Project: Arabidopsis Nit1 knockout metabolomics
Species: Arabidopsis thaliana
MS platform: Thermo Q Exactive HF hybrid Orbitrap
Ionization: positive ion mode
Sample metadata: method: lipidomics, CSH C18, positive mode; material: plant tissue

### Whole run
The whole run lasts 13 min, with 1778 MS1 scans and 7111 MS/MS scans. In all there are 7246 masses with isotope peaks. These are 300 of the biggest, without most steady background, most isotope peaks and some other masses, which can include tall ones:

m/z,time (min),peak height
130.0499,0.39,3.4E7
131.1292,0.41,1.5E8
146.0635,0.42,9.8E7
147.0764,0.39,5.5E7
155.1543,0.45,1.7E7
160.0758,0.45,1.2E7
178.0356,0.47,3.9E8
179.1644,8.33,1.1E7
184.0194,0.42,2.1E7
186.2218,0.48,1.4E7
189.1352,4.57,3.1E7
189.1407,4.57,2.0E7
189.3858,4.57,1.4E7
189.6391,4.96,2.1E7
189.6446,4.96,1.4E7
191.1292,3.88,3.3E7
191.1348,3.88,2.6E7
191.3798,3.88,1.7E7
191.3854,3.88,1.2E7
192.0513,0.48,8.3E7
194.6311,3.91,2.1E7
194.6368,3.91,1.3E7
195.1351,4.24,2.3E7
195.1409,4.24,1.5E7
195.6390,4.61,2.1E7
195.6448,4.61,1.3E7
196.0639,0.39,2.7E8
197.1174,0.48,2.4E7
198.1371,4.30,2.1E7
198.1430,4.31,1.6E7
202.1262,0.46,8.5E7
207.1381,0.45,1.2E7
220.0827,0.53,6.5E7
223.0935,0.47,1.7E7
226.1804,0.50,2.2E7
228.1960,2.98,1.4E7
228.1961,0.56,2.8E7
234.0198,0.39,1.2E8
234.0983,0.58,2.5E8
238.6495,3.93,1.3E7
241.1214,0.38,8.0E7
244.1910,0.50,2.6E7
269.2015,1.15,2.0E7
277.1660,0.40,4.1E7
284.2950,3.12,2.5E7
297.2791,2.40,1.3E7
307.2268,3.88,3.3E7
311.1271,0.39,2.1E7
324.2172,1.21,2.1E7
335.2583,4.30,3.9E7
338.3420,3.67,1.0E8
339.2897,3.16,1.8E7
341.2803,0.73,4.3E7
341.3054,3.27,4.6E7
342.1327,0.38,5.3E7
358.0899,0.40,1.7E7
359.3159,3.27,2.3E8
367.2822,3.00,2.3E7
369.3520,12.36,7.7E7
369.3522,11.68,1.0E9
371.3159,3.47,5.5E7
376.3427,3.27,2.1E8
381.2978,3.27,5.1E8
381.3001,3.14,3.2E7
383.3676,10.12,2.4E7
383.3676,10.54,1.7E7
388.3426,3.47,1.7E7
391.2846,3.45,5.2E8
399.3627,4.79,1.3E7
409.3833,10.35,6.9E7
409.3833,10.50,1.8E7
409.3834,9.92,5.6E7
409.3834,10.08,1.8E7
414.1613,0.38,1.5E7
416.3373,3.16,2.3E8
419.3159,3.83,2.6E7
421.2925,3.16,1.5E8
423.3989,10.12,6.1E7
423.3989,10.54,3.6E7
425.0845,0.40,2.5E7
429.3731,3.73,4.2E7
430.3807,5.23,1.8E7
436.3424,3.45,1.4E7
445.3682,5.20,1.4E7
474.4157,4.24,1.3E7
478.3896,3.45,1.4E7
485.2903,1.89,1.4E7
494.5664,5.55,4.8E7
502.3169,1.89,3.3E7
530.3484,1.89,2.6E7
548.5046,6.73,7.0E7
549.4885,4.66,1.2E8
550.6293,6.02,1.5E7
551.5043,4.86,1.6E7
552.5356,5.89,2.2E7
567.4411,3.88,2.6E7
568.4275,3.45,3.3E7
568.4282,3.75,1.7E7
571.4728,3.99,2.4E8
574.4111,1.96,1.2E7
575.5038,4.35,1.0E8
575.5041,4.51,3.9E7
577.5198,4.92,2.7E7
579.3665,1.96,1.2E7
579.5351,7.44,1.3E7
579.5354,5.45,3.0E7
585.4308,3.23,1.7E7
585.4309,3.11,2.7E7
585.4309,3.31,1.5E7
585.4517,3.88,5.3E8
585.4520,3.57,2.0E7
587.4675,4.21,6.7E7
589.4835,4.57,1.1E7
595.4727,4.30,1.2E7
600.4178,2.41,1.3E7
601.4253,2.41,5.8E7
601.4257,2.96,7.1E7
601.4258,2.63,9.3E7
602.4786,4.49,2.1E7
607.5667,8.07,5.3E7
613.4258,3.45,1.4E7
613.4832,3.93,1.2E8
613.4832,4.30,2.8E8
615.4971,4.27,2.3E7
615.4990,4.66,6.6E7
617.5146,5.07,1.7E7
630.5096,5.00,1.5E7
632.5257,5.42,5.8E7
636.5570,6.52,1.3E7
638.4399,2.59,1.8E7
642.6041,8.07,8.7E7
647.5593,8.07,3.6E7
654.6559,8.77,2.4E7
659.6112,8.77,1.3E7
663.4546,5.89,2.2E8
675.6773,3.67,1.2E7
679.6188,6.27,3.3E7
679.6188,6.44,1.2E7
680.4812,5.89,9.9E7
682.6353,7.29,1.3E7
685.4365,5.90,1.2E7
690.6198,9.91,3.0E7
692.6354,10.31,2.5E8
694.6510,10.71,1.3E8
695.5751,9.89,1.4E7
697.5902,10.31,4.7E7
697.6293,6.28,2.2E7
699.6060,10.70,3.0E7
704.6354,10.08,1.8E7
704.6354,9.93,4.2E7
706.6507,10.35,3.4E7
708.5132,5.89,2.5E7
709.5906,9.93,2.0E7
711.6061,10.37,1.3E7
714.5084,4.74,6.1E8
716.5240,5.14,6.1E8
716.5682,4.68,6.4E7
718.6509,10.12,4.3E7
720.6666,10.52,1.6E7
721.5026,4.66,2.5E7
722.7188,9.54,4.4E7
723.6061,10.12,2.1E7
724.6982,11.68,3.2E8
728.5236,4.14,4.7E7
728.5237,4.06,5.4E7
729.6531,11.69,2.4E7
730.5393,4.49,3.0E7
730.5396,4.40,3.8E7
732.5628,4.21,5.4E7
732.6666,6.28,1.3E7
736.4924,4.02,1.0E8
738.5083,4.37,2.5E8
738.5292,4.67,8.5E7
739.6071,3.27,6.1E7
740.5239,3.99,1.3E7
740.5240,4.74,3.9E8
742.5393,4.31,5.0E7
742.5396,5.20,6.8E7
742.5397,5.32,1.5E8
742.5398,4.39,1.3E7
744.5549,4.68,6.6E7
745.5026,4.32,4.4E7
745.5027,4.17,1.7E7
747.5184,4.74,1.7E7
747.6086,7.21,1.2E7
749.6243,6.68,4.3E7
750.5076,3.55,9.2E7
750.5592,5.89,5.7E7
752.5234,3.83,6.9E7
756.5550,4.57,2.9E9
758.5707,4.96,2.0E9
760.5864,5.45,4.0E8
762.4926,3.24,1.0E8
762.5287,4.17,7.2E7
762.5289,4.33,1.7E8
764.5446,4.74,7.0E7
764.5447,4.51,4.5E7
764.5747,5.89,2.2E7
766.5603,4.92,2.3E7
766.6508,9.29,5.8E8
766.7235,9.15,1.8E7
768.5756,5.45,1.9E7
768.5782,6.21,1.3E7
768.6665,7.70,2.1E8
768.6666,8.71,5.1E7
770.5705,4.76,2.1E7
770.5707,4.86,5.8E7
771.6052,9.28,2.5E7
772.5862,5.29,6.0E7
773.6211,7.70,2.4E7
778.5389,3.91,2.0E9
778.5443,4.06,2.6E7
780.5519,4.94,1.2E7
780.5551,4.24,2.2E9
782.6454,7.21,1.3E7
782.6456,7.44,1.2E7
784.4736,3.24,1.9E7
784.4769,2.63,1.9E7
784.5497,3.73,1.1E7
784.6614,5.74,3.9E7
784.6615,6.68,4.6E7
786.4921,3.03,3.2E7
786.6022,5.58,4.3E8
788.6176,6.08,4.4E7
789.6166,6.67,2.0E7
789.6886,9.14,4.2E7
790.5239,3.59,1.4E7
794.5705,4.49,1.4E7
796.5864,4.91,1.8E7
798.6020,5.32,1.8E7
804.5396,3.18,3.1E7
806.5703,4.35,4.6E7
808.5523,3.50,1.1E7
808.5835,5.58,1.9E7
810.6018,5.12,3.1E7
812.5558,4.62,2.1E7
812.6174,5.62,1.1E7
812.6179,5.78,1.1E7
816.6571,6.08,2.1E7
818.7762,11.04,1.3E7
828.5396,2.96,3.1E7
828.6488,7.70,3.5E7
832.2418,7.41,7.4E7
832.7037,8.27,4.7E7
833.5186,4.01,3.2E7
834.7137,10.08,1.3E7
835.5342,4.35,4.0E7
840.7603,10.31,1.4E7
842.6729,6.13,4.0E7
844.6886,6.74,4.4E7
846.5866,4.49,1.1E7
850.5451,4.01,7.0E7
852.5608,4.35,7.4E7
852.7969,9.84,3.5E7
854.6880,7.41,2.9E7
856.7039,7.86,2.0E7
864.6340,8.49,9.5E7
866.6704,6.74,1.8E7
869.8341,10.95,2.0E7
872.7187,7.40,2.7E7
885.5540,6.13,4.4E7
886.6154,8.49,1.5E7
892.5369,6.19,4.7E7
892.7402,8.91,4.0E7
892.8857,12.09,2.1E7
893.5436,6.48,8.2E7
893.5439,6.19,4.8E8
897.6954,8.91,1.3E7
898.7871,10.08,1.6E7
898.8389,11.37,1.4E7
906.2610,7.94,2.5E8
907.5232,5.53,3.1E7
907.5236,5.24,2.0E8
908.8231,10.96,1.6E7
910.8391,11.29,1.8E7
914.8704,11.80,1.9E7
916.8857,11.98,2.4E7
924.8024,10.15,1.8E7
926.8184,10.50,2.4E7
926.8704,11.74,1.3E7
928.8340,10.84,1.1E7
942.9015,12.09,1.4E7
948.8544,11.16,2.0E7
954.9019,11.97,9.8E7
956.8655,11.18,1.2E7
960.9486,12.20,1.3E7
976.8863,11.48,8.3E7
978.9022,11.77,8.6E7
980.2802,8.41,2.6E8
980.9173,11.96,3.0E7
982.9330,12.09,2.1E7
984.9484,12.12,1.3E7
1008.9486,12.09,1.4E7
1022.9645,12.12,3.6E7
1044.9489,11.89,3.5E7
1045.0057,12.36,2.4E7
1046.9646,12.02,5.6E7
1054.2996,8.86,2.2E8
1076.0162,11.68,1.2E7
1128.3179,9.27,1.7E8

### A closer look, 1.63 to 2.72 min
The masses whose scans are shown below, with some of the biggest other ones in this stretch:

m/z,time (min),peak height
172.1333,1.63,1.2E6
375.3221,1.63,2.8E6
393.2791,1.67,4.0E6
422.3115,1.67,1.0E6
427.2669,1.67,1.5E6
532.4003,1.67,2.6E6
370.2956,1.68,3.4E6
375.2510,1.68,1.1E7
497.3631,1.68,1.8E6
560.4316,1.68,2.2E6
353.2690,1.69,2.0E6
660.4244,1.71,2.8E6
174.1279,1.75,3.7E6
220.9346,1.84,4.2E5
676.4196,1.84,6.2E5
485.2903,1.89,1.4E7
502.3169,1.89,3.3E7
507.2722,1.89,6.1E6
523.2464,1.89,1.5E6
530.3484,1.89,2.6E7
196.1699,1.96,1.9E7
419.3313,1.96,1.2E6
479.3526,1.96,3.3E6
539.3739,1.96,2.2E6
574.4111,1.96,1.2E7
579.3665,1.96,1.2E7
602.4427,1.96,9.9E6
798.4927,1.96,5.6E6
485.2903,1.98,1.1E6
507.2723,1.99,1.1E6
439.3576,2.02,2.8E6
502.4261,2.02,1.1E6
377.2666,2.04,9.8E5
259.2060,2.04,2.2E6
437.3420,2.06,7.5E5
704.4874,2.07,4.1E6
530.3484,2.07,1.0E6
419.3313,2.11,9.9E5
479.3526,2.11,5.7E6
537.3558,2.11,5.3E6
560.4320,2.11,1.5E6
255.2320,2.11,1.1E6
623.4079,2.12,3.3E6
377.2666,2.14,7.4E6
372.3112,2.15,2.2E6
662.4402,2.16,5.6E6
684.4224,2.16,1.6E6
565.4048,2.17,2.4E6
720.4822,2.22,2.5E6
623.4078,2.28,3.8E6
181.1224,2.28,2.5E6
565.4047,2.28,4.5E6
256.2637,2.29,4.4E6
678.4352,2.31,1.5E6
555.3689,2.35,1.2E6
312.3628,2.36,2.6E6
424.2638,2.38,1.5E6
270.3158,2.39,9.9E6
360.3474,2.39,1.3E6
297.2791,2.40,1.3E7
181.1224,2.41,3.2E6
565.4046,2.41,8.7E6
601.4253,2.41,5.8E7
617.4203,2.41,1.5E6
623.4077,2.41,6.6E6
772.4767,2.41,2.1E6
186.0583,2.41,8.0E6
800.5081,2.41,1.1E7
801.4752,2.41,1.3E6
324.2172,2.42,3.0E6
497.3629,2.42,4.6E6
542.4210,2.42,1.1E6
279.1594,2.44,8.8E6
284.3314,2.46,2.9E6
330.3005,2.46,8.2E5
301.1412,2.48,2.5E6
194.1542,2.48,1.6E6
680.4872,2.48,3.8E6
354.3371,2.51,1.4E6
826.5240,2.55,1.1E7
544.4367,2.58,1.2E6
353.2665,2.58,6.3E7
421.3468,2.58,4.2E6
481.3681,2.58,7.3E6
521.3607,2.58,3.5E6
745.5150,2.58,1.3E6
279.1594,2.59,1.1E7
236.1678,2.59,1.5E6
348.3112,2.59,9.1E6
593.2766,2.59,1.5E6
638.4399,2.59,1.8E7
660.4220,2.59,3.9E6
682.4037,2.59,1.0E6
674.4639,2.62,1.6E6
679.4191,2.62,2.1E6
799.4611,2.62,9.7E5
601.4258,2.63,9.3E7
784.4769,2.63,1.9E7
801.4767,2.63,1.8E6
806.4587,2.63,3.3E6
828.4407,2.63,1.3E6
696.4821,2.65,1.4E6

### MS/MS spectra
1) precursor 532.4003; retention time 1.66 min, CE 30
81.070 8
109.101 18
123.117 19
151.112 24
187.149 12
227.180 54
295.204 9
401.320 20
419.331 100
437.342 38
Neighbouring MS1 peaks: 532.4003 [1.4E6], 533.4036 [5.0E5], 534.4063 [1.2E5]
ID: Composition C32H54NO5+; not identified further. Confidence 0.99.
Peak formulas, by exact mass: 437.342 = C30H45O2+ | 419.331 = C30H43O+ | 401.320 = C30H41+ | 227.180 = C17H23+ | 187.149 = C14H19+ | 151.112 = C10H15O+ | 123.117 = C9H15+ | 109.101 = C8H13+ | 81.070 = C6H9+

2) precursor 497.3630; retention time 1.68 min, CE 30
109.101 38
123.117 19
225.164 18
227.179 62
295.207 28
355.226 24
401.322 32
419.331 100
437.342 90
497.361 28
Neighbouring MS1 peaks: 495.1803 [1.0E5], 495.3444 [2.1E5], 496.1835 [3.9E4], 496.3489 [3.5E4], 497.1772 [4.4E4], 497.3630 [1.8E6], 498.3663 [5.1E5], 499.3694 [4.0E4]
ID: Composition C32H49O4+; not identified further. Confidence 0.99.
Peak formulas, by exact mass: 497.361 = C32H49O4+ precursor | 437.342 = C30H45O2+ (C2H4O2 lost) | 419.331 = C30H43O+ (C2H6O3 lost) | 401.322 = C30H41+ | 227.179 = C17H23+ | 225.164 = C17H21+ | 123.117 = C9H15+ | 109.101 = C8H13+

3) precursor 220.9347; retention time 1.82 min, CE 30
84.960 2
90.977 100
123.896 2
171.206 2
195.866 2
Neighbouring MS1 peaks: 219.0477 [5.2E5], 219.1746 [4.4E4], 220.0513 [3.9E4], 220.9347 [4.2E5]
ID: Likely inorganic or metal-containing ion. Confidence 0.65.

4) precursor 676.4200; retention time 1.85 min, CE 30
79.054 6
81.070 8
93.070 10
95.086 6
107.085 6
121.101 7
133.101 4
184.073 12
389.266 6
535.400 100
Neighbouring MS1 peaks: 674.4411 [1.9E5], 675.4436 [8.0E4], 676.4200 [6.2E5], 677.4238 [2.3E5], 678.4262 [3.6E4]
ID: Composition C34H63NO10P+; not identified further. Confidence 0.90.
Peak formulas, by exact mass: 535.400 = C32H55O6+ | 184.073 = C5H15NO4P+ | 107.085 = C8H11+ | 95.086 = C7H11+ | 93.070 = C7H9+ | 81.070 = C6H9+ | 79.054 = C6H7+

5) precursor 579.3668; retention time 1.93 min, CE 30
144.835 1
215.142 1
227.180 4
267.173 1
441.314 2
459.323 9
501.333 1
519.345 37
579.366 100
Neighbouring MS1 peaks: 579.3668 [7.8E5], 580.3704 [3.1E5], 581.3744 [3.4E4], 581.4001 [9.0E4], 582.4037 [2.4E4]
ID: Ion C34H52NaO6+, likely [M+Na]+ of C34H52O6; structure open. Confidence 0.99.
Candidates for C34H52O6 [M+Na]+, with the chance of each: CC(=O)OC1C=C2C(CCC(OC(C)=O)C2(C)C)C2(C=O)CCC3(C)C(C(C)CC=CC(C)(C)O)CCC3(C)C12: 0.22 | not listed: 0.78
Peak formulas, by exact mass: 579.366 = C34H52NaO6+ precursor | 519.345 = C32H48NaO4+ (C2H4O2 lost) | 459.323 = C30H44NaO2+ | 441.314 = C30H42NaO+ | 227.180 = C17H23+

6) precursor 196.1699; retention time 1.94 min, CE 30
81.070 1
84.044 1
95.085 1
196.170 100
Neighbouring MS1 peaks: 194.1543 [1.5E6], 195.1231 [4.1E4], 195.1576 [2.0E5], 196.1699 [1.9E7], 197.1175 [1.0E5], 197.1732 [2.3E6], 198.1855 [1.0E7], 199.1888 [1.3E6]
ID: Composition C12H22NO+; not identified further. Confidence 1.00.
Peak formulas, by exact mass: 196.170 = C12H22NO+ precursor | 95.085 = C7H11+ | 84.044 = C4H6NO+ | 81.070 = C6H9+

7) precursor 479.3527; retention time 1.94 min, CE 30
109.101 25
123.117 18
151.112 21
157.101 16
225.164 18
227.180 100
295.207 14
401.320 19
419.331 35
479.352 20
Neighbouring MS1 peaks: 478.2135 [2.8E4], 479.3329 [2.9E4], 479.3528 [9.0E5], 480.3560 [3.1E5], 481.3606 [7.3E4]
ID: Composition C32H47O3+; not identified further. Confidence 0.99.
Peak formulas, by exact mass: 479.352 = C32H47O3+ precursor | 419.331 = C30H43O+ (C2H4O2 lost) | 401.320 = C30H41+ (C2H6O3 lost) | 295.207 = C21H27O+ | 227.180 = C17H23+ | 225.164 = C17H21+ | 157.101 = C12H13+ | 151.112 = C10H15O+ | 123.117 = C9H15+ | 109.101 = C8H13+

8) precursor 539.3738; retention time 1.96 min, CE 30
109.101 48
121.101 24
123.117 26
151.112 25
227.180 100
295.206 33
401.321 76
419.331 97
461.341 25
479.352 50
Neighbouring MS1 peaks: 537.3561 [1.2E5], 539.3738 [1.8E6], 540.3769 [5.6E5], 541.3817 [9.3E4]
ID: Ion formula probably C34H51O5+. Confidence 0.84.
Peak formulas, by exact mass: 479.352 = C32H47O3+ (C2H4O2 lost) | 461.341 = C32H45O2+ (C2H6O3 lost) | 419.331 = C30H43O+ | 401.321 = C30H41+ | 295.206 = C21H27O+ | 227.180 = C17H23+ | 151.112 = C10H15O+ | 123.117 = C9H15+ | 109.101 = C8H13+

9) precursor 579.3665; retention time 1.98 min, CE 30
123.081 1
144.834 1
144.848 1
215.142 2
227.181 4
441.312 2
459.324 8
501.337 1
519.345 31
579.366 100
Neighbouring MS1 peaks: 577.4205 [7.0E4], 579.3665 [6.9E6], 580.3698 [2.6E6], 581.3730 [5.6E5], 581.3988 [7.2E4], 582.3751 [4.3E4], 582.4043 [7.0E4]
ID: Ion C34H52NaO6+, likely [M+Na]+ of C34H52O6; structure open. Confidence 0.99.
Candidates for C34H52O6 [M+Na]+, with the chance of each: CC(=O)OC1C=C2C(CCC(OC(C)=O)C2(C)C)C2(C=O)CCC3(C)C(C(C)CC=CC(C)(C)O)CCC3(C)C12: 0.22 | not listed: 0.78
Peak formulas, by exact mass: 579.366 = C34H52NaO6+ precursor | 519.345 = C32H48NaO4+ (C2H4O2 lost) | 501.337 = C34H45O3+ | 459.324 = C30H44NaO2+ | 215.142 = C13H20NaO+

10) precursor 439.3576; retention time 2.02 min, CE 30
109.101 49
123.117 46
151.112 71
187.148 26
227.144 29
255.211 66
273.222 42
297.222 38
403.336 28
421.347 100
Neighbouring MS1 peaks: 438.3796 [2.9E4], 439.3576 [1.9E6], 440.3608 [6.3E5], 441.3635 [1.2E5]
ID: Composition C30H47O2+; not identified further. Confidence 0.99.
Peak formulas, by exact mass: 421.347 = C30H45O+ (H2O lost) | 403.336 = C30H43+ (2 H2O lost) | 297.222 = C21H29O+ | 273.222 = C19H29O+ | 255.211 = C19H27+ | 227.144 = C16H19O+ | 187.148 = C14H19+ | 151.112 = C10H15O+ | 123.117 = C9H15+ | 109.101 = C8H13+

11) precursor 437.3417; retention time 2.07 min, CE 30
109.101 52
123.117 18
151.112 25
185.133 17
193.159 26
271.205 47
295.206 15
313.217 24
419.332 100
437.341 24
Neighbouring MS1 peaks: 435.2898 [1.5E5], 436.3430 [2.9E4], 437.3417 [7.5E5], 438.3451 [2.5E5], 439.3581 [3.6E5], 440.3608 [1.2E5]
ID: Composition C30H45O2+; not identified further. Confidence 0.98.
Peak formulas, by exact mass: 437.341 = C30H45O2+ precursor | 419.332 = C30H43O+ (H2O lost) | 313.217 = C21H29O2+ | 295.206 = C21H27O+ | 271.205 = C19H27O+ | 193.159 = C13H21O+ | 185.133 = C14H17+ | 151.112 = C10H15O+ | 123.117 = C9H15+ | 109.101 = C8H13+

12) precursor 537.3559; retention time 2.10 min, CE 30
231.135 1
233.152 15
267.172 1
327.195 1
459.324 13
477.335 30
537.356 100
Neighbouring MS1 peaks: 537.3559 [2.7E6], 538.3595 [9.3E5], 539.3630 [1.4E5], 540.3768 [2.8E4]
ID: Ion C32H50NaO5+, likely [M+Na]+ of C32H50O5; structure open. Confidence 0.99.
Candidates for C32H50O5 [M+Na]+, with the chance of each: Alisol B 23-acetate, CC(=O)OC(CC(C)C1=C2CC(O)C3C4(C)CCC(=O)C(C)(C)C4CCC3(C)C2(C)CC1)C1OC1(C)C: 0.34 | Integracide B, C=C(CCC(C)C1CC=C2C3=C(C(O)C(OC(C)=O)C21C)C1(C)CC(O)C(O)C(C)(C)C1CC3)C(C)C: 0.15 | not listed: 0.51
Peak formulas, by exact mass: 537.356 = C32H50NaO5+ precursor | 477.335 = C30H46NaO3+ (C2H4O2 lost) | 459.324 = C30H44NaO2+ (C2H6O3 lost) | 233.152 = C13H22NaO2+

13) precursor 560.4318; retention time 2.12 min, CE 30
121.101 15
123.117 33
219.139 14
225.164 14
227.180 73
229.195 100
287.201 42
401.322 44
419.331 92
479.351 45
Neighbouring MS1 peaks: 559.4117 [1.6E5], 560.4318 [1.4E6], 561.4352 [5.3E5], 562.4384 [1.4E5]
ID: Ion C34H58NO5+, likely [M+NH4]+ of C34H54O5; structure open. Confidence 0.95.
Peak formulas, by exact mass: 287.201 = C19H27O2+ | 229.195 = C17H25+ | 227.180 = C17H23+ | 225.164 = C17H21+ | 123.117 = C9H15+

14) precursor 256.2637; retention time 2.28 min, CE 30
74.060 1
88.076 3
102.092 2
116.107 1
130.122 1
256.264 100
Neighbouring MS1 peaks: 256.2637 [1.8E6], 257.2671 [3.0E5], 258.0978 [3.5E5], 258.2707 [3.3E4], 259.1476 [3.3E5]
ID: Ion C16H34NO+, likely [M+H]+ of C16H33NO; structure open. Confidence 0.98.
Candidates for C16H33NO [M+H]+, with the chance of each: Palmitamide, CCCCCCCCCCCCCCCC(N)=O: 0.13 | N-ethyltetradecanamide, CCCCCCCCCCCCCC(=O)NCC: 0.06 | N,N-dimethyltetradecanamide, CCCCCCCCCCCCCC(=O)N(C)C: 0.03 | not listed: 0.78
Peak formulas, by exact mass: 256.264 = C16H34NO+ precursor | 130.122 = C7H16NO+ | 116.107 = C6H14NO+ | 102.092 = C5H12NO+ | 88.076 = C4H10NO+ | 74.060 = C3H8NO+

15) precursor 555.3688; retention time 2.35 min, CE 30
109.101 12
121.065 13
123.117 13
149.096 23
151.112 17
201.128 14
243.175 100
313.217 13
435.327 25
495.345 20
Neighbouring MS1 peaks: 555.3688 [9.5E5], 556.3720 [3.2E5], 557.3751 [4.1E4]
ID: Ion C34H51O6+, likely [M+H]+ of C34H50O6; structure open. Confidence 0.83.
Peak formulas, by exact mass: 435.327 = C30H43O2+ | 313.217 = C21H29O2+ | 243.175 = C17H23O+ | 201.128 = C14H17O+ | 151.112 = C10H15O+ | 149.096 = C10H13O+ | 123.117 = C9H15+ | 121.065 = C8H9O+ | 109.101 = C8H13+

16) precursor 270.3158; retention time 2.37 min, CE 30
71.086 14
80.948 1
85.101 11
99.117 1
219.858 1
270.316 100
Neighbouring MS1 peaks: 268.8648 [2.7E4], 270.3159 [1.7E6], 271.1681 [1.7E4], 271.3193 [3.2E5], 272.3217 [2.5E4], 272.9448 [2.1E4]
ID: Composition C18H40N+; not identified further. Confidence 1.00.
Peak formulas, by exact mass: 270.316 = C18H40N+ precursor | 85.101 = C6H13+ | 71.086 = C5H11+

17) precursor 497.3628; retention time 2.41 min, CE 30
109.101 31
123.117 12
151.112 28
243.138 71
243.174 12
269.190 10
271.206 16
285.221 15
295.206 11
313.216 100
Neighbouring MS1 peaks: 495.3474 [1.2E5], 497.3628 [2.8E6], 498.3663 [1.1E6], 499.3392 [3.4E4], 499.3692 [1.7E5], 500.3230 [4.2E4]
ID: Composition C32H49O4+; not identified further. Confidence 0.94.
Peak formulas, by exact mass: 313.216 = C21H29O2+ | 295.206 = C21H27O+ | 271.206 = C19H27O+ | 269.190 = C19H25O+ | 243.138 = C16H19O2+ | 151.112 = C10H15O+ | 123.117 = C9H15+ | 109.101 = C8H13+

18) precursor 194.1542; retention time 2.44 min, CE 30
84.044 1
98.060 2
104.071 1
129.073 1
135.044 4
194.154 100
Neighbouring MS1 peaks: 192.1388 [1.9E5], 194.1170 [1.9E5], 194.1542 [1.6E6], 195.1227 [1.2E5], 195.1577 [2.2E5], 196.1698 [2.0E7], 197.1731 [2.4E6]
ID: Ion formula probably C12H20NO+. This spectrum alone may not be enough to confirm it.

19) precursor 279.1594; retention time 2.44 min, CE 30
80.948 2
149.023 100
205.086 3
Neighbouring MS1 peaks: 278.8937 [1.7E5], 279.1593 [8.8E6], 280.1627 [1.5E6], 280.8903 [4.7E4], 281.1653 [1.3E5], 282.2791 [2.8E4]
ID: Tentatively Dibutyl phthalate, CCCCOC(=O)c1ccccc1C(=O)OCCCC or a related isomer (C16H22O4, [M+H]+). Confidence 0.61.
Candidates for C16H22O4 [M+H]+, with the chance of each: Dibutyl phthalate, CCCCOC(=O)c1ccccc1C(=O)OCCCC: 0.48 | Diisobutyl phthalate, CC(C)COC(=O)c1ccccc1C(=O)OCC(C)C: 0.05 | Octyl hydrogen phthalate, CCCCCCCCOC(=O)c1ccccc1C(=O)O: 0.04 | Butyl isobutyl phthalate, CCCCOC(=O)c1ccccc1C(=O)OCC(C)C: 0.04 | not listed: 0.39
Peak formulas, by exact mass: 149.023 = C8H5O3+

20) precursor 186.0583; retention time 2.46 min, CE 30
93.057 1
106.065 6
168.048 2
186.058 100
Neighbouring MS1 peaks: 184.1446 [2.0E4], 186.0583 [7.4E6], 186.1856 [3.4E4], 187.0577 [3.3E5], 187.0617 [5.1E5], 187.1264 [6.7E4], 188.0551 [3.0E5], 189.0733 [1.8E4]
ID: Ion formula probably C8H12NO2S+. This spectrum alone may not be enough to confirm it. Confidence 0.72.
Peak formulas, by exact mass: 186.058 = C8H12NO2S+ precursor | 168.048 = C8H10NOS+ (H2O lost) | 106.065 = C7H8N+ (CH4O2S lost) | 93.057 = C6H7N+•

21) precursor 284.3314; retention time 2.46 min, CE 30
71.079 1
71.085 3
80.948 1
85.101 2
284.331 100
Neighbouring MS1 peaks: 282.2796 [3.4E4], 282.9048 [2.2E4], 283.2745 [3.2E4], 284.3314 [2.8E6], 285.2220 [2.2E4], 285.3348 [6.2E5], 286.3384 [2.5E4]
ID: Composition C19H42N+; not identified further. Confidence 1.00. Class: Organonitrogen compounds.
Peak formulas, by exact mass: 284.331 = C19H42N+ precursor | 85.101 = C6H13+ | 71.085 = C5H11+

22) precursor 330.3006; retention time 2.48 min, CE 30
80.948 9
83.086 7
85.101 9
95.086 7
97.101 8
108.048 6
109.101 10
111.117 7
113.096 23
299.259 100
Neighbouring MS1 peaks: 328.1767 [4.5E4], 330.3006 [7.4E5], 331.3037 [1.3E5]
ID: Composition C19H40NO3+; not identified further. Confidence 0.93.
Peak formulas, by exact mass: 299.259 = C18H35O3+ (CH5N lost) | 113.096 = C7H13O+ | 111.117 = C8H15+ | 109.101 = C8H13+ | 97.101 = C7H13+ | 95.086 = C7H11+ | 85.101 = C6H13+ | 83.086 = C6H11+

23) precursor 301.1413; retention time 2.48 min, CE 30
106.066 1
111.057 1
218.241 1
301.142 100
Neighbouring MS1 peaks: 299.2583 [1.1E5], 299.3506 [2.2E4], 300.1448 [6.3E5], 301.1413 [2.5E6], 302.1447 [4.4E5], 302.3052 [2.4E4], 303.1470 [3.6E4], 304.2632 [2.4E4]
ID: Composition C16H22NaO4+; not identified further. This ion alone may not settle the call.

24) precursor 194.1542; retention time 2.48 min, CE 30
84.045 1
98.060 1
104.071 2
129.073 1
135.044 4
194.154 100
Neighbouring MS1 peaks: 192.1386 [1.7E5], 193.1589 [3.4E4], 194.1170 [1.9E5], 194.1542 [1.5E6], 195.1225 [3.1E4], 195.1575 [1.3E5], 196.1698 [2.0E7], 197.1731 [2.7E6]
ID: Ion formula probably C12H20NO+. This spectrum alone may not be enough to confirm it.

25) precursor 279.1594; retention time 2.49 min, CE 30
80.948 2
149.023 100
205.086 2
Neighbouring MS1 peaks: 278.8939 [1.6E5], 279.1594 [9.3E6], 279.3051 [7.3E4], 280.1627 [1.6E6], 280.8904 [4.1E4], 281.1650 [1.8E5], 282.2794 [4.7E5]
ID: Tentatively Dibutyl phthalate, CCCCOC(=O)c1ccccc1C(=O)OCCCC or a related isomer (C16H22O4, [M+H]+). Confidence 0.61. Class: Benzene and substituted derivatives.
Candidates for C16H22O4 [M+H]+, with the chance of each: Dibutyl phthalate, CCCCOC(=O)c1ccccc1C(=O)OCCCC: 0.47 | Diisobutyl phthalate, CC(C)COC(=O)c1ccccc1C(=O)OCC(C)C: 0.04 | Octyl hydrogen phthalate, CCCCCCCCOC(=O)c1ccccc1C(=O)O: 0.03 | not listed: 0.46
Peak formulas, by exact mass: 149.023 = C8H5O3+

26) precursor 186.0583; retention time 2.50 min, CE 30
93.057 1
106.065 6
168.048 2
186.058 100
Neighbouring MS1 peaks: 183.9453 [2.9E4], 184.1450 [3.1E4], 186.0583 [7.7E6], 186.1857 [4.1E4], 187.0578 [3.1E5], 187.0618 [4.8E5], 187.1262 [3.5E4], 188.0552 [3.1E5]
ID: Ion formula probably C8H12NO2S+. This spectrum alone may not be enough to confirm it. Confidence 0.73.
Peak formulas, by exact mass: 186.058 = C8H12NO2S+ precursor | 168.048 = C8H10NOS+ (H2O lost) | 106.065 = C7H8N+ (CH4O2S lost) | 93.057 = C6H7N+•

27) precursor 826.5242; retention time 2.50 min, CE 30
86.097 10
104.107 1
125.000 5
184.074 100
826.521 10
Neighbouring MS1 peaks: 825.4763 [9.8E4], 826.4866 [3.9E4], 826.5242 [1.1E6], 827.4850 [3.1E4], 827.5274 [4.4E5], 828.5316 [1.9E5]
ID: Ion formula probably C44H77NO11P+. This ion alone may not settle the call. Confidence 0.71.
Peak formulas, by exact mass: 826.521 = C44H77NO11P+ precursor | 184.074 = C5H15NO4P+ | 125.000 = C2H6O4P+ | 86.097 = C5H12N+

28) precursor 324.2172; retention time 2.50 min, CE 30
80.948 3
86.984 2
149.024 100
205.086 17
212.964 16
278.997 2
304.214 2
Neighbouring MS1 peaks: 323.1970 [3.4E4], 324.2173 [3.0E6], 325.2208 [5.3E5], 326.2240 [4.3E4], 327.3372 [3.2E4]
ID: Ion C18H30NO4+, likely [M+NH4]+ of C18H26O4; structure open. Confidence 0.96.
Candidates for C18H26O4 [M+NH4]+, with the chance of each: 1-O-butyl 2-O-hexyl benzene-1,2-dicarboxylate, CCCCCCOC(=O)c1ccccc1C(=O)OCCCC: 0.12 | not listed: 0.88
Peak formulas, by exact mass: 149.024 = C8H5O3+

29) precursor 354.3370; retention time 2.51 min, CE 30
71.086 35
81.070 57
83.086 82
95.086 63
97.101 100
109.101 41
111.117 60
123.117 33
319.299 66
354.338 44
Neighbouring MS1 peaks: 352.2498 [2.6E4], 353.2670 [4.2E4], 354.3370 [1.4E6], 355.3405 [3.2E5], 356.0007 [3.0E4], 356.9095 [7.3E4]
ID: Level 3: related to the [M+H]+ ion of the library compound, NCCCCCCCCCCCCCCCC(=O)C1CCCCC1, with +O (+15.9949 Da). Formula C22H43NO2, [M+H]+. The formula is firmer than the structure.
Peak formulas, by exact mass: 354.338 = C22H44NO2+ precursor | 319.299 = C22H39O+ (H2O + NH3 lost) | 123.117 = C9H15+ | 111.117 = C8H15+ | 109.101 = C8H13+ | 97.101 = C7H13+ | 95.086 = C7H11+ | 83.086 = C6H11+ | 81.070 = C6H9+

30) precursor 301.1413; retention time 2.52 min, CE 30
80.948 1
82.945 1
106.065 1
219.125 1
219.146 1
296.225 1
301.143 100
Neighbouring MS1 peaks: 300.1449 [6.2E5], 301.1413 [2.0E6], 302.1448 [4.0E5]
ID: Composition C16H22NaO4+; not identified further. This ion alone may not settle the call.

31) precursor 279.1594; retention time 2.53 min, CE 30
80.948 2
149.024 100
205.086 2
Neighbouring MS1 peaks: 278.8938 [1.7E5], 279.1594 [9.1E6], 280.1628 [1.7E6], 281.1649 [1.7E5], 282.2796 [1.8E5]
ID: Tentatively Dibutyl phthalate, CCCCOC(=O)c1ccccc1C(=O)OCCCC or a related isomer (C16H22O4, [M+H]+). Confidence 0.61.
Candidates for C16H22O4 [M+H]+, with the chance of each: Dibutyl phthalate, CCCCOC(=O)c1ccccc1C(=O)OCCCC: 0.48 | Diisobutyl phthalate, CC(C)COC(=O)c1ccccc1C(=O)OCC(C)C: 0.06 | Octyl hydrogen phthalate, CCCCCCCCOC(=O)c1ccccc1C(=O)O: 0.05 | Butyl isobutyl phthalate, CCCCOC(=O)c1ccccc1C(=O)OCC(C)C: 0.04 | not listed: 0.37
Peak formulas, by exact mass: 149.024 = C8H5O3+

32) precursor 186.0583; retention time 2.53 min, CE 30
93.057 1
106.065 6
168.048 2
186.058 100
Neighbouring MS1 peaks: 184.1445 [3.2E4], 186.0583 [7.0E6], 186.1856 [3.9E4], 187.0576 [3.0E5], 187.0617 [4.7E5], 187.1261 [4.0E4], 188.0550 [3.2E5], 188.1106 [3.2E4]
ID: Ion formula probably C8H12NO2S+. This spectrum alone may not be enough to confirm it. Confidence 0.73.
Peak formulas, by exact mass: 186.058 = C8H12NO2S+ precursor | 168.048 = C8H10NOS+ (H2O lost) | 106.065 = C7H8N+ (CH4O2S lost) | 93.057 = C6H7N+•

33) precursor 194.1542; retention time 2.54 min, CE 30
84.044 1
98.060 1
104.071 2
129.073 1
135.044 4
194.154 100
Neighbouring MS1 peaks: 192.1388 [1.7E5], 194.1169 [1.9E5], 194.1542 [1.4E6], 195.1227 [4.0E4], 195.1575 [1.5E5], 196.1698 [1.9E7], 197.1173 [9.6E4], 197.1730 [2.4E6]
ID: Ion formula probably C12H20NO+. This spectrum alone may not be enough to confirm it.

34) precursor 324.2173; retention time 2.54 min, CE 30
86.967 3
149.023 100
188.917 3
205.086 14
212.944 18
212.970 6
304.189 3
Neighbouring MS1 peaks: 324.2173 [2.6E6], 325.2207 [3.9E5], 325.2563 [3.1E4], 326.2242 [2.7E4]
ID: [M+NH4]+ of C18H26O4; probably Dipentyl phthalate, CCCCCOC(=O)c1ccccc1C(=O)OCCCCC or a near isomer. Confidence 0.81. Class: Benzene and substituted derivatives.
Peak formulas, by exact mass: 149.023 = C8H5O3+

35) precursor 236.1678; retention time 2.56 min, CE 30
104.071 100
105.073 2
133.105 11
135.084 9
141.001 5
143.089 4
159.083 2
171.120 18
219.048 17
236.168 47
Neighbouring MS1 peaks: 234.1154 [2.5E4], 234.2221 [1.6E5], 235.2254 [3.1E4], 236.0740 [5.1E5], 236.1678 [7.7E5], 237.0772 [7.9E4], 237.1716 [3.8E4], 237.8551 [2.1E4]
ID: Candidate ion formulas, none certain: C11H26NO2S+ 0.50. If right, neutral C11H25NO2S, [M+H]+. Under C11H26NO2S+: peaks explained: 171.120 C10H19S+, 135.084 C6H15OS+, 133.105 C7H17S+, 104.071 C4H10NO2+.

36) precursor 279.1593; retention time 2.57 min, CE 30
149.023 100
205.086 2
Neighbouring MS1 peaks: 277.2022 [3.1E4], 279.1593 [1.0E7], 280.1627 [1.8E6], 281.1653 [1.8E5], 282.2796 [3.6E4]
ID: Tentatively Dibutyl phthalate, CCCCOC(=O)c1ccccc1C(=O)OCCCC or a related isomer (C16H22O4, [M+H]+). Confidence 0.61.
Candidates for C16H22O4 [M+H]+, with the chance of each: Dibutyl phthalate, CCCCOC(=O)c1ccccc1C(=O)OCCCC: 0.48 | Diisobutyl phthalate, CC(C)COC(=O)c1ccccc1C(=O)OCC(C)C: 0.07 | Octyl hydrogen phthalate, CCCCCCCCOC(=O)c1ccccc1C(=O)O: 0.06 | not listed: 0.39
Peak formulas, by exact mass: 149.023 = C8H5O3+

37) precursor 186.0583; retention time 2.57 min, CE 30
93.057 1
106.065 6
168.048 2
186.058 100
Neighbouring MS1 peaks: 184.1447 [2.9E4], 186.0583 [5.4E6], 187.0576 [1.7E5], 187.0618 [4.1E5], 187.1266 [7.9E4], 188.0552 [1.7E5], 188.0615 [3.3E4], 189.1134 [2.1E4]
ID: Ion formula probably C8H12NO2S+. This spectrum alone may not be enough to confirm it. Confidence 0.56.
Peak formulas, by exact mass: 186.058 = C8H12NO2S+ precursor | 168.048 = C8H10NOS+ (H2O lost) | 106.065 = C7H8N+ (CH4O2S lost) | 93.057 = C6H7N+•

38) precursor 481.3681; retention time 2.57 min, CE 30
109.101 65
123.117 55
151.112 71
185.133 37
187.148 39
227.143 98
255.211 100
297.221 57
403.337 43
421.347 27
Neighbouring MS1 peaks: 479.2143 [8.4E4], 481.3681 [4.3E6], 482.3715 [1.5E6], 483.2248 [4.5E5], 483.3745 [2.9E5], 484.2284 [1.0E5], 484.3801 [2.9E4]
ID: Ion formula probably C32H49O3+. Confidence 0.89.
Peak formulas, by exact mass: 421.347 = C30H45O+ (C2H4O2 lost) | 403.337 = C30H43+ (C2H6O3 lost) | 297.221 = C21H29O+ | 255.211 = C19H27+ | 227.143 = C16H19O+ | 187.148 = C14H19+ | 185.133 = C14H17+ | 151.112 = C10H15O+ | 123.117 = C9H15+ | 109.101 = C8H13+

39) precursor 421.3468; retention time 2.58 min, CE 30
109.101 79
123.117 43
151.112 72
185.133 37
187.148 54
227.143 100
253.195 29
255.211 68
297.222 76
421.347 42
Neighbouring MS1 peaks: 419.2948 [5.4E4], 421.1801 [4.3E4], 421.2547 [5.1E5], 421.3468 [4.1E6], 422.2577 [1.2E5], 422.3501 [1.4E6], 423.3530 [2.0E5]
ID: Comes out with scan 38, whose fragments include this mass, so it may be a piece formed before the scan. From this scan alone: Composition C30H45O+; not identified further. Confidence 0.99.
Peak formulas, by exact mass: 421.347 = C30H45O+ precursor | 297.222 = C21H29O+ | 255.211 = C19H27+ | 253.195 = C19H25+ | 227.143 = C16H19O+ | 187.148 = C14H19+ | 185.133 = C14H17+ | 151.112 = C10H15O+ | 123.117 = C9H15+ | 109.101 = C8H13+

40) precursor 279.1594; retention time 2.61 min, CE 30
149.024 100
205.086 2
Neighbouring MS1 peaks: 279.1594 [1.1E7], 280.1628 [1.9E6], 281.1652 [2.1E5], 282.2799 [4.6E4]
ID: Tentatively Dibutyl phthalate, CCCCOC(=O)c1ccccc1C(=O)OCCCC or a related isomer (C16H22O4, [M+H]+). Confidence 0.61.
Candidates for C16H22O4 [M+H]+, with the chance of each: Dibutyl phthalate, CCCCOC(=O)c1ccccc1C(=O)OCCCC: 0.47 | Diisobutyl phthalate, CC(C)COC(=O)c1ccccc1C(=O)OCC(C)C: 0.06 | Octyl hydrogen phthalate, CCCCCCCCOC(=O)c1ccccc1C(=O)O: 0.05 | not listed: 0.42
Peak formulas, by exact mass: 149.024 = C8H5O3+

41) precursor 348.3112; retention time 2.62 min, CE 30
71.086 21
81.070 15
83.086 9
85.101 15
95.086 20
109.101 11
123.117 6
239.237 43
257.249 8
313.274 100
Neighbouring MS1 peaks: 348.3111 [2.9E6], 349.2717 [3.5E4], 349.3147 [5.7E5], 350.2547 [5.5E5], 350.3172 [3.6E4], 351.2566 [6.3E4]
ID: [M+NH4]+ of MG 16:0, C19H38O4; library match, given at the level the spectrum supports.
Peak formulas, by exact mass: 313.274 = C19H37O3+ (H2O + NH3 lost) | 239.237 = C16H31O+ | 123.117 = C9H15+ | 109.101 = C8H13+ | 95.086 = C7H11+ | 85.101 = C6H13+ | 83.086 = C6H11+ | 81.070 = C6H9+ | 71.086 = C5H11+

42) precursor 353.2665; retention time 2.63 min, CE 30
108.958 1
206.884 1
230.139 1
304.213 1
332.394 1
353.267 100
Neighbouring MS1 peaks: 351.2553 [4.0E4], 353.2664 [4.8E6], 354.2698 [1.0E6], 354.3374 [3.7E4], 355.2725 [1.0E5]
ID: Elutes with scan 41, and together they fit one molecule, C19H38O4, as [M+NH4]+ there and [M+Na]+ here. The ion is then C19H38NaO4+.

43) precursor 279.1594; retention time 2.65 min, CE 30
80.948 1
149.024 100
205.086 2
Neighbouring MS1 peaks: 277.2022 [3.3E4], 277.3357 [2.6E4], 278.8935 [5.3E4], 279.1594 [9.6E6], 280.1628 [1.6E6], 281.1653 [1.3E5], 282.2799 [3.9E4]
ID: Tentatively Dibutyl phthalate, CCCCOC(=O)c1ccccc1C(=O)OCCCC or a related isomer (C16H22O4, [M+H]+). Confidence 0.55.
Candidates for C16H22O4 [M+H]+, with the chance of each: Dibutyl phthalate, CCCCOC(=O)c1ccccc1C(=O)OCCCC: 0.47 | Octyl hydrogen phthalate, CCCCCCCCOC(=O)c1ccccc1C(=O)O: 0.05 | Diisobutyl phthalate, CC(C)COC(=O)c1ccccc1C(=O)OCC(C)C: 0.05 | not listed: 0.43
Peak formulas, by exact mass: 149.024 = C8H5O3+

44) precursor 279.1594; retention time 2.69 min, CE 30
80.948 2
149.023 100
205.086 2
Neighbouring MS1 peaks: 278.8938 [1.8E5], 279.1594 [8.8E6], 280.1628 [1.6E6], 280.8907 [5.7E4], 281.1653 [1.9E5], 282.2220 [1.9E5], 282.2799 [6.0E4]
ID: Tentatively Dibutyl phthalate, CCCCOC(=O)c1ccccc1C(=O)OCCCC or a related isomer (C16H22O4, [M+H]+). Confidence 0.58.
Candidates for C16H22O4 [M+H]+, with the chance of each: Dibutyl phthalate, CCCCOC(=O)c1ccccc1C(=O)OCCCC: 0.48 | Diisobutyl phthalate, CC(C)COC(=O)c1ccccc1C(=O)OCC(C)C: 0.05 | Octyl hydrogen phthalate, CCCCCCCCOC(=O)c1ccccc1C(=O)O: 0.04 | Butyl isobutyl phthalate, CCCCOC(=O)c1ccccc1C(=O)OCC(C)C: 0.04 | not listed: 0.39
Peak formulas, by exact mass: 149.023 = C8H5O3+

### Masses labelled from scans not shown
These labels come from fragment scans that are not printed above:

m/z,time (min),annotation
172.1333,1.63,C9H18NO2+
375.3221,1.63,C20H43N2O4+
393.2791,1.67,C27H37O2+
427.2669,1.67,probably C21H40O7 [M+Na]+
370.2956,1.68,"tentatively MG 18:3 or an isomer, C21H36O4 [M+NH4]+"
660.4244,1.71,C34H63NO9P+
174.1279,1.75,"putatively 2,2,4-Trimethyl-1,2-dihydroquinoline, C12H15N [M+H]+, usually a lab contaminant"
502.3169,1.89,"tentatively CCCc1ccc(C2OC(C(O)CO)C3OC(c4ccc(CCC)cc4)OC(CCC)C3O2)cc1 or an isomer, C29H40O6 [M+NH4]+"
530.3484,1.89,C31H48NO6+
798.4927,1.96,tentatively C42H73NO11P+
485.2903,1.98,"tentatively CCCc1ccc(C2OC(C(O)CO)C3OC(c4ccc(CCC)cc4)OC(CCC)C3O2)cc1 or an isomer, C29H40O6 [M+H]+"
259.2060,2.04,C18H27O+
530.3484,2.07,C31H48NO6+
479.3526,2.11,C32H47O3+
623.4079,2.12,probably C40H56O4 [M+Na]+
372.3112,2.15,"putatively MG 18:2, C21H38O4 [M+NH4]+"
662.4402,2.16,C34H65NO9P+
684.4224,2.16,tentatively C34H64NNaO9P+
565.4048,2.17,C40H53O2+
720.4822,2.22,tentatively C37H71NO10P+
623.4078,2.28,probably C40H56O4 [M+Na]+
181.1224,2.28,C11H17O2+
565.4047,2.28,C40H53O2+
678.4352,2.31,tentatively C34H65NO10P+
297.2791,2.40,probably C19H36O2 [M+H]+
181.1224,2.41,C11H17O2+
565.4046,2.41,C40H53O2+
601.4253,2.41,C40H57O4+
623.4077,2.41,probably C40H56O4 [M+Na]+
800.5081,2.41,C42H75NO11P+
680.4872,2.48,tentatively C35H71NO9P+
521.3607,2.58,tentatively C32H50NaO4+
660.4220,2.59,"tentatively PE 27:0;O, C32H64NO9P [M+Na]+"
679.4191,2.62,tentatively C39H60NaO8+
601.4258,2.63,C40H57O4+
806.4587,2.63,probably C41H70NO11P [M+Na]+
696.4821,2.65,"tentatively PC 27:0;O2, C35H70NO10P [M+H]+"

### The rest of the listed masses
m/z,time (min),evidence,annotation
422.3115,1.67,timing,probably [M+NH4]+ of the molecule that gives 427.2669 (C21H40O7)
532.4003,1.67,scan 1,C32H54NO5+
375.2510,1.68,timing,probably [M+Na]+ of the molecule that gives 370.2956 (tentatively MG 18:3 or an isomer)
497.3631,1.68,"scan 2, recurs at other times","C32H49O4+ (perhaps background, or a peak's tail)"
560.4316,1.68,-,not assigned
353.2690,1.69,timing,probably [M+H]+ of the molecule that gives 370.2956 (tentatively MG 18:3 or an isomer)
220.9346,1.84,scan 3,probably an inorganic or metal-containing ion
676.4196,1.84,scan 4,C34H63NO10P+
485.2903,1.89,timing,probably [M+H]+ of the molecule that gives 502.3169 (C29H40O6)
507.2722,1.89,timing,probably [M+Na]+ of the molecule that gives 502.3169 (C29H40O6)
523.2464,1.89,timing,probably [M+K]+ of the molecule that gives 502.3169 (C29H40O6)
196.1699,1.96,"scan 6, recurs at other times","C12H22NO+ (perhaps background, or a peak's tail)"
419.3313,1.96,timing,probably an in-source fragment of the molecule that gives 479.3526 (C32H47O3+)
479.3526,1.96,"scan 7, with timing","C32H47O3+, probably an in-source fragment of the molecule that gives 539.3739 (tentatively C34H51O5+)"
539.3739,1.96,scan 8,tentatively C34H51O5+
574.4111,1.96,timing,probably [M+NH4]+ of the molecule that gives 579.3665 (C34H52O6)
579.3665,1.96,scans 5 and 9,probably C34H52O6 [M+Na]+
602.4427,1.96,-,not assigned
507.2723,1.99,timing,probably [M+Na]+ of the molecule that gives 485.2903 (C29H40O6)
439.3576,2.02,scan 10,C30H47O2+
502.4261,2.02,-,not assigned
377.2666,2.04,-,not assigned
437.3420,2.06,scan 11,C30H45O2+
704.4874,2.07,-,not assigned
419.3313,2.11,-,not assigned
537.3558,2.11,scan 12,probably C32H50O5 [M+Na]+
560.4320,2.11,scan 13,probably C34H54O5 [M+NH4]+
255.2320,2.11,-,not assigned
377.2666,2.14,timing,probably [M+Na]+ of the molecule that gives 372.3112 (putatively MG 18:2)
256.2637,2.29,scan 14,probably C16H33NO [M+H]+
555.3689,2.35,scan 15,probably C34H50O6 [M+H]+
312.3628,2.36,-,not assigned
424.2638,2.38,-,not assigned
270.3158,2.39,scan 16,C18H40N+
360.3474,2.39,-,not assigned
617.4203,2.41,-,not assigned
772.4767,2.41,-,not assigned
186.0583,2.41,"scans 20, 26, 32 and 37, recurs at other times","tentatively C8H12NO2S+ (perhaps background, or a peak's tail)"
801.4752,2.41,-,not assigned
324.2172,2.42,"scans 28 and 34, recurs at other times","likely Dipentyl phthalate or an isomer, C18H26O4 [M+NH4]+, usually a lab contaminant (perhaps background, or a peak's tail)"
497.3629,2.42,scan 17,C32H49O4+
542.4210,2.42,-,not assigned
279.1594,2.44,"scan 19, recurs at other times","tentatively Dibutyl phthalate or an isomer, C16H22O4 [M+H]+, usually a lab contaminant (perhaps background, or a peak's tail)"
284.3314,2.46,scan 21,C19H42N+
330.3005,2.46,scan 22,C19H40NO3+
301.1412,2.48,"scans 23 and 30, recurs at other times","probably C16H22NaO4+ (perhaps background, or a peak's tail)"
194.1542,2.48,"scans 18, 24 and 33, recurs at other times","tentatively C12H20NO+ (perhaps background, or a peak's tail)"
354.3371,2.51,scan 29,probably C22H43NO2 [M+H]+
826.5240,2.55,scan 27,tentatively C44H77NO11P+
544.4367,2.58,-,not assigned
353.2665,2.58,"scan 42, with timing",probably [M+Na]+ of the molecule that gives 348.3112 (putatively MG 16:0)
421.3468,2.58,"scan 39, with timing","C30H45O+, probably an in-source fragment of the molecule that gives 481.3681 (tentatively C32H49O3+)"
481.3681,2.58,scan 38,tentatively C32H49O3+
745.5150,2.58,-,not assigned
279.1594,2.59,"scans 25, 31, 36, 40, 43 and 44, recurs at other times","tentatively Dibutyl phthalate or an isomer, C16H22O4 [M+H]+, usually a lab contaminant (perhaps background, or a peak's tail)"
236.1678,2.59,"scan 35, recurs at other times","not assigned (perhaps background, or a peak's tail)"
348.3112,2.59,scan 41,"putatively MG 16:0, C19H38O4 [M+NH4]+"
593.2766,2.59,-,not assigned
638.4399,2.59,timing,probably [M+H]+ of the molecule that gives 660.4220 (tentatively PE 27:0;O)
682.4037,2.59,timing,probably [M+2Na-H]+ of the molecule that gives 660.4220 (tentatively PE 27:0;O)
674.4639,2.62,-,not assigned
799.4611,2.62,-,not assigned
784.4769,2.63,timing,probably [M+H]+ of the molecule that gives 806.4587 (C41H70NO11P)
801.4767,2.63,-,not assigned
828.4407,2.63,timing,probably [M+2Na-H]+ of the molecule that gives 806.4587 (C41H70NO11P)

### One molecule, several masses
- At 1.67 min, 2 masses probably come from one molecule, C21H40O7: 427.2669 [M+Na]+ and 422.3115 [M+NH4]+.
- At 1.68 min, 3 masses probably come from one molecule, tentatively MG 18:3 or an isomer (C21H36O4): 370.2956 [M+NH4]+, 353.2690 [M+H]+ and 375.2510 [M+Na]+.
- At 1.89 min, 4 masses probably come from one molecule, tentatively CCCc1ccc(C2OC(C(O)CO)C3OC(c4ccc(CCC)cc4)OC(CCC)C3O2)cc1 or an isomer (C29H40O6): 502.3169 [M+NH4]+, 485.2903 [M+H]+, 507.2722 [M+Na]+ and 523.2464 [M+K]+.
- At 1.96 min, 2 masses probably come from one molecule, C34H52O6: 579.3665 [M+Na]+ and 574.4111 [M+NH4]+.
- At 1.98 min, 2 masses probably come from one molecule, tentatively CCCc1ccc(C2OC(C(O)CO)C3OC(c4ccc(CCC)cc4)OC(CCC)C3O2)cc1 or an isomer (C29H40O6): 485.2903 [M+H]+ and 507.2723 [M+Na]+.
- At 2.15 min, 2 masses probably come from one molecule, putatively MG 18:2 (C21H38O4): 372.3112 [M+NH4]+ and 377.2666 [M+Na]+.
- At 2.59 min, 2 masses probably come from one molecule, putatively MG 16:0 (C19H38O4): 348.3112 [M+NH4]+ and 353.2665 [M+Na]+.
- At 2.59 min, 3 masses probably come from one molecule, tentatively PE 27:0;O (C32H64NO9P): 660.4220 [M+Na]+, 638.4399 [M+H]+ and 682.4037 [M+2Na-H]+.
- At 2.63 min, 3 masses probably come from one molecule, C41H70NO11P: 806.4587 [M+Na]+, 784.4769 [M+H]+ and 828.4407 [M+2Na-H]+.